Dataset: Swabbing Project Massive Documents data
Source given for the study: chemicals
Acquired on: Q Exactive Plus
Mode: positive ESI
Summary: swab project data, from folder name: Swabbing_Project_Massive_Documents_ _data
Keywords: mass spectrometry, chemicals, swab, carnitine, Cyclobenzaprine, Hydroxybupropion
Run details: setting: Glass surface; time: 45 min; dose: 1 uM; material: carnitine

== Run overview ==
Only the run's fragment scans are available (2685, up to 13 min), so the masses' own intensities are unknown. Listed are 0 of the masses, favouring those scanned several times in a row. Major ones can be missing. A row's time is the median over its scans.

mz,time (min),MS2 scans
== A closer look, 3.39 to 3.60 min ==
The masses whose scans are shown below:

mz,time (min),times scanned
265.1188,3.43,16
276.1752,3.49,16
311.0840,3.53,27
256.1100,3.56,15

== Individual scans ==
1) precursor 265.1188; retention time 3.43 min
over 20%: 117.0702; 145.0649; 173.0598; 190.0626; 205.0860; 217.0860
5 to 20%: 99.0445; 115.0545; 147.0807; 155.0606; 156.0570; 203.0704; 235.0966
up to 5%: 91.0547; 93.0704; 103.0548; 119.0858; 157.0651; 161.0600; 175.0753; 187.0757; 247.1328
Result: C13H17N2O4+; most likely C13H16N2O4 as [M+H]+. No structure assigned.
Peaks: 205.0860 C12H13O3+ | 203.0704 C12H11O3+ | 190.0626 C11H10O3+• | 187.0757 C12H11O2+ | 175.0753 C11H11O2+ | 173.0598 C11H9O2+ | 161.0600 C10H9O2+ | 157.0651 C11H9O+ | 156.0570 C11H8O+• | 155.0606 C10H7N2+ | 147.0807 C10H11O+ | 145.0649 C10H9O+ | 119.0858 C9H11+ | 117.0702 C9H9+ | 115.0545 C9H7+ | 103.0548 C8H7+ | 99.0445 C5H7O2+ | 93.0704 C7H9+ | 91.0547 C7H7+

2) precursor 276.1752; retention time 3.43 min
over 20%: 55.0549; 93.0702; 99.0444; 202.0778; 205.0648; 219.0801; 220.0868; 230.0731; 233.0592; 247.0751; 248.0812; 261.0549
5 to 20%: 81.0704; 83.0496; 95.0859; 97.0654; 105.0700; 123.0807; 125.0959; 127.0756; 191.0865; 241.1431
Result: Tentative composition C20H22N+. The call may need more than this one scan.

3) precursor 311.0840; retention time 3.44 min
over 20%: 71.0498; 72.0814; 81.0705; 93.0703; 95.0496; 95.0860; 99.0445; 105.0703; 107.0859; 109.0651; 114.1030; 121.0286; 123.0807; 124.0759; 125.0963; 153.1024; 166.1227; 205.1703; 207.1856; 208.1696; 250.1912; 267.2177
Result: Fragments with one fitting formula: 107.0859 C8H11+, 105.0703 C8H9+, 95.0860 C7H11+, 93.0703 C7H9+, 81.0705 C6H9+, 72.0814 C4H10N+, 71.0498 C4H7O+.

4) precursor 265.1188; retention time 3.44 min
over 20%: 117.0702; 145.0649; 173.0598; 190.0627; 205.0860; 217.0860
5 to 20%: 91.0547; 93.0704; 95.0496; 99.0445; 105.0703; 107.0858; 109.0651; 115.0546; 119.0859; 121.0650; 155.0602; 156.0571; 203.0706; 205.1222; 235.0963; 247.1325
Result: C13H17N2O4+; most likely C13H16N2O4 as [M+H]+. No structure assigned.
Peaks: 205.0860 C12H13O3+ | 203.0706 C12H11O3+ | 190.0627 C11H10O3+• | 173.0598 C11H9O2+ | 156.0571 C11H8O+• | 155.0602 C10H7N2+ | 145.0649 C10H9O+ | 121.0650 C8H9O+ | 119.0859 C9H11+ | 117.0702 C9H9+ | 115.0546 C9H7+ | 109.0651 C7H9O+ | 107.0858 C8H11+ | 105.0703 C8H9+ | 99.0445 C5H7O2+ | 95.0496 C6H7O+ | 93.0704 C7H9+ | 91.0547 C7H7+

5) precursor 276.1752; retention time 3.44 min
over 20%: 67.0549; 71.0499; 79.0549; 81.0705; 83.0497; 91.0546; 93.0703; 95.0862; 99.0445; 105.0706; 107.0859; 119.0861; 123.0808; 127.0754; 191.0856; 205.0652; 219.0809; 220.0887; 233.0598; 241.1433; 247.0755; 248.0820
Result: Tentative composition C20H22N+. The call may need more than this one scan.

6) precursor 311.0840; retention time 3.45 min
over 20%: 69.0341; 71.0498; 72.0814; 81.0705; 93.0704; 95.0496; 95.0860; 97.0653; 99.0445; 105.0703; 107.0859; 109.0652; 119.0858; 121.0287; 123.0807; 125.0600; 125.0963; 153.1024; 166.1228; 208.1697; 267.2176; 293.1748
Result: Fragments with one fitting formula: 119.0858 C9H11+, 107.0859 C8H11+, 105.0703 C8H9+, 95.0860 C7H11+, 93.0704 C7H9+, 81.0705 C6H9+, 72.0814 C4H10N+, 71.0498 C4H7O+, 69.0341 C4H5O+.

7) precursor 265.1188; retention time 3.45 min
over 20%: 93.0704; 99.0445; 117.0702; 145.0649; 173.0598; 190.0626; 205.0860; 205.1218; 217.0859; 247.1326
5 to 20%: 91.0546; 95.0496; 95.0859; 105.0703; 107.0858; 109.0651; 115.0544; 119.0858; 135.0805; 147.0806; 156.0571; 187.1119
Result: Tentative composition C13H17N2O4+.
Peaks: 205.0860 C12H13O3+ | 190.0626 C11H10O3+• | 173.0598 C11H9O2+ | 156.0571 C11H8O+• | 147.0806 C10H11O+ | 145.0649 C10H9O+ | 135.0805 C9H11O+ | 119.0858 C9H11+ | 117.0702 C9H9+ | 115.0544 C9H7+ | 109.0651 C7H9O+ | 107.0858 C8H11+ | 105.0703 C8H9+ | 99.0445 C5H7O2+ | 95.0859 C7H11+ | 95.0496 C6H7O+ | 93.0704 C7H9+ | 91.0546 C7H7+

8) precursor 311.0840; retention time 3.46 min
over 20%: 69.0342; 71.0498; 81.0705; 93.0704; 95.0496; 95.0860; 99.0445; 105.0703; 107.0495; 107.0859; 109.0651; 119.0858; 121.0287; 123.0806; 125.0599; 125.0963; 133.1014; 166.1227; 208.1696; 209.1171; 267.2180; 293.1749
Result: Candidate ion formulas, none certain: C18H16O3P+ 0.38; C19H16ClO2+ 0.36. Fragments with one fitting formula: 119.0858 C9H11+, 107.0859 C8H11+, 105.0703 C8H9+, 95.0860 C7H11+, 93.0704 C7H9+, 81.0705 C6H9+, 71.0498 C4H7O+, 69.0342 C4H5O+.

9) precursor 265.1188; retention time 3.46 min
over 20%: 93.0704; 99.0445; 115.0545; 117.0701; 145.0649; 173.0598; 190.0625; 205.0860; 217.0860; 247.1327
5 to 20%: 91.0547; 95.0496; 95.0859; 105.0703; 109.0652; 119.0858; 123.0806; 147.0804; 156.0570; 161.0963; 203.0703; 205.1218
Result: Tentative composition C13H17N2O4+.
Peaks: 205.0860 C12H13O3+ | 203.0703 C12H11O3+ | 190.0625 C11H10O3+• | 173.0598 C11H9O2+ | 161.0963 C11H13O+ | 156.0570 C11H8O+• | 147.0804 C10H11O+ | 145.0649 C10H9O+ | 123.0806 C8H11O+ | 119.0858 C9H11+ | 117.0701 C9H9+ | 115.0545 C9H7+ | 109.0652 C7H9O+ | 105.0703 C8H9+ | 99.0445 C5H7O2+ | 95.0859 C7H11+ | 95.0496 C6H7O+ | 93.0704 C7H9+ | 91.0547 C7H7+

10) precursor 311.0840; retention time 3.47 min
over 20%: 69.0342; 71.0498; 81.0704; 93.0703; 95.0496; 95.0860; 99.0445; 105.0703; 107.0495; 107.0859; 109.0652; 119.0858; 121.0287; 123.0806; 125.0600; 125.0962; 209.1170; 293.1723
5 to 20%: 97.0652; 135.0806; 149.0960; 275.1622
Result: Candidate ion formulas, none certain: C18H16O3P+ 0.40; C19H16ClO2+ 0.39. Fragments with one fitting formula: 119.0858 C9H11+, 107.0859 C8H11+, 105.0703 C8H9+, 95.0860 C7H11+, 93.0703 C7H9+, 81.0704 C6H9+, 71.0498 C4H7O+, 69.0342 C4H5O+.

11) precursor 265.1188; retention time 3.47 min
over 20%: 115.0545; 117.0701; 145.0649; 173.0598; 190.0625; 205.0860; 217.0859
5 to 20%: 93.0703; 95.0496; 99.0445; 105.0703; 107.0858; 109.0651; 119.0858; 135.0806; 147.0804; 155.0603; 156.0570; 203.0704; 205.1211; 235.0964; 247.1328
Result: Tentative composition C13H17N2O4+.
Peaks: 205.0860 C12H13O3+ | 203.0704 C12H11O3+ | 190.0625 C11H10O3+• | 173.0598 C11H9O2+ | 156.0570 C11H8O+• | 155.0603 C10H7N2+ | 147.0804 C10H11O+ | 145.0649 C10H9O+ | 135.0806 C9H11O+ | 119.0858 C9H11+ | 117.0701 C9H9+ | 115.0545 C9H7+ | 109.0651 C7H9O+ | 107.0858 C8H11+ | 105.0703 C8H9+ | 99.0445 C5H7O2+ | 95.0496 C6H7O+ | 93.0703 C7H9+

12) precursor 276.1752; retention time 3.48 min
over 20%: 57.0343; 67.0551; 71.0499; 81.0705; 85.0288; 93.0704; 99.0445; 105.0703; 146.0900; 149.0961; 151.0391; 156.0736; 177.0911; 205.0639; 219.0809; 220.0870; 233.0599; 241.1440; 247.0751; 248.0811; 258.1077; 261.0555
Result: Tentative composition C20H22N+. The call may need more than this one scan. Some main peaks are unassigned, so the spectrum may be mixed.

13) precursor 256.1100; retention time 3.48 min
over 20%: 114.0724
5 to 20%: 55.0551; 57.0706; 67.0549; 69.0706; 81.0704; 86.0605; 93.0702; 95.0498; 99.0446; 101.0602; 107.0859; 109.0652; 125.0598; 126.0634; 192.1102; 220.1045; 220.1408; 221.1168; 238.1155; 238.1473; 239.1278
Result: Fragments with one fitting formula: 107.0859 C8H11+, 95.0498 C6H7O+, 93.0702 C7H9+, 86.0605 C4H8NO+, 81.0704 C6H9+, 69.0706 C5H9+, 67.0549 C5H7+, 57.0706 C4H9+, 55.0551 C4H7+.

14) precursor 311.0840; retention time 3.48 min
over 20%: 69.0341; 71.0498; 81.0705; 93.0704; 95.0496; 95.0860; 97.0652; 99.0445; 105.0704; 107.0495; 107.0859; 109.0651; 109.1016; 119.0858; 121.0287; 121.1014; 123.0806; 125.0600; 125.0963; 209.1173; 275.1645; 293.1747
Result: Candidate ion formulas, none certain: C18H16O3P+ 0.52; C19H16ClO2+ 0.25. Top candidate: [M+H]+ of C18H15O3P. Under C18H16O3P+: fragments: 119.0858 C9H11+, 107.0859 C8H11+, 105.0704 C8H9+, 93.0704 C7H9+, 81.0705 C6H9+.

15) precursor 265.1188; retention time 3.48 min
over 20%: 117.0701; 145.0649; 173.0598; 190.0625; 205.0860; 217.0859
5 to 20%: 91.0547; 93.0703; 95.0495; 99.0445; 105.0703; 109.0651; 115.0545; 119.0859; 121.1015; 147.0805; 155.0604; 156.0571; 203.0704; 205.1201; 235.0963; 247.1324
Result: C13H17N2O4+; most likely C13H16N2O4 as [M+H]+. No structure assigned.
Peaks: 205.0860 C12H13O3+ | 203.0704 C12H11O3+ | 190.0625 C11H10O3+• | 173.0598 C11H9O2+ | 156.0571 C11H8O+• | 155.0604 C10H7N2+ | 147.0805 C10H11O+ | 145.0649 C10H9O+ | 119.0859 C9H11+ | 117.0701 C9H9+ | 115.0545 C9H7+ | 109.0651 C7H9O+ | 105.0703 C8H9+ | 99.0445 C5H7O2+ | 95.0495 C6H7O+ | 93.0703 C7H9+ | 91.0547 C7H7+

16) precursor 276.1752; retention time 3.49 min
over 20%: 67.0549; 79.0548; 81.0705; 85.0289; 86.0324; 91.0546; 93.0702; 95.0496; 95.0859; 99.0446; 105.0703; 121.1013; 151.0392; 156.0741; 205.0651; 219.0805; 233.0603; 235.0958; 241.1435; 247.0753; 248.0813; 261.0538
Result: Tentative composition C20H22N+. The call may need more than this one scan.

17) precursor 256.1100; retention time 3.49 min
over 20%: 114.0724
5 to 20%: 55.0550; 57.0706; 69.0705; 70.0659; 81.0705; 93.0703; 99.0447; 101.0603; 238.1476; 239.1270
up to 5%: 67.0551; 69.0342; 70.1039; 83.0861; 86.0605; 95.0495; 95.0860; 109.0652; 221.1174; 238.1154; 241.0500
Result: Fragments with one fitting formula: 101.0603 C5H9O2+, 99.0447 C5H7O2+, 93.0703 C7H9+, 81.0705 C6H9+, 70.0659 C4H8N+, 69.0705 C5H9+, 57.0706 C4H9+, 55.0550 C4H7+.

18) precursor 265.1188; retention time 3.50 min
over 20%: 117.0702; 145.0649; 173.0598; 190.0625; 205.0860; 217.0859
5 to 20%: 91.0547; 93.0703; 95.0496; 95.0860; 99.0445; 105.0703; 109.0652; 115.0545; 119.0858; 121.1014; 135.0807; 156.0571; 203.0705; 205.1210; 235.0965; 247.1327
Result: Tentative composition C13H17N2O4+.
Peaks: 205.0860 C12H13O3+ | 203.0705 C12H11O3+ | 190.0625 C11H10O3+• | 173.0598 C11H9O2+ | 156.0571 C11H8O+• | 145.0649 C10H9O+ | 135.0807 C9H11O+ | 119.0858 C9H11+ | 117.0702 C9H9+ | 115.0545 C9H7+ | 109.0652 C7H9O+ | 105.0703 C8H9+ | 99.0445 C5H7O2+ | 95.0860 C7H11+ | 95.0496 C6H7O+ | 93.0703 C7H9+ | 91.0547 C7H7+

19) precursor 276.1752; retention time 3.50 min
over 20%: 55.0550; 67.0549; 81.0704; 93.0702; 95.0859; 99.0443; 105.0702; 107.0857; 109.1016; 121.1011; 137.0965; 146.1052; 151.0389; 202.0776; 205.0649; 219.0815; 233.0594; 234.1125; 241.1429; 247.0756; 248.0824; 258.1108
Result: Tentative composition C20H22N+. The call may need more than this one scan.

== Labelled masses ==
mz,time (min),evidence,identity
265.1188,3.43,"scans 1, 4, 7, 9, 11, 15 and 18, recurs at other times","probably C13H16N2O4 [M+H]+ (perhaps background, or a peak's tail)"
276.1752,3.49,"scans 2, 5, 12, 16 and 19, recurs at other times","tentatively C20H22N+ (perhaps background, or a peak's tail)"
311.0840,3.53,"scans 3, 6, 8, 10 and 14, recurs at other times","no label (perhaps background, or a peak's tail)"
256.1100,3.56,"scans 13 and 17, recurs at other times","no label (perhaps background, or a peak's tail)"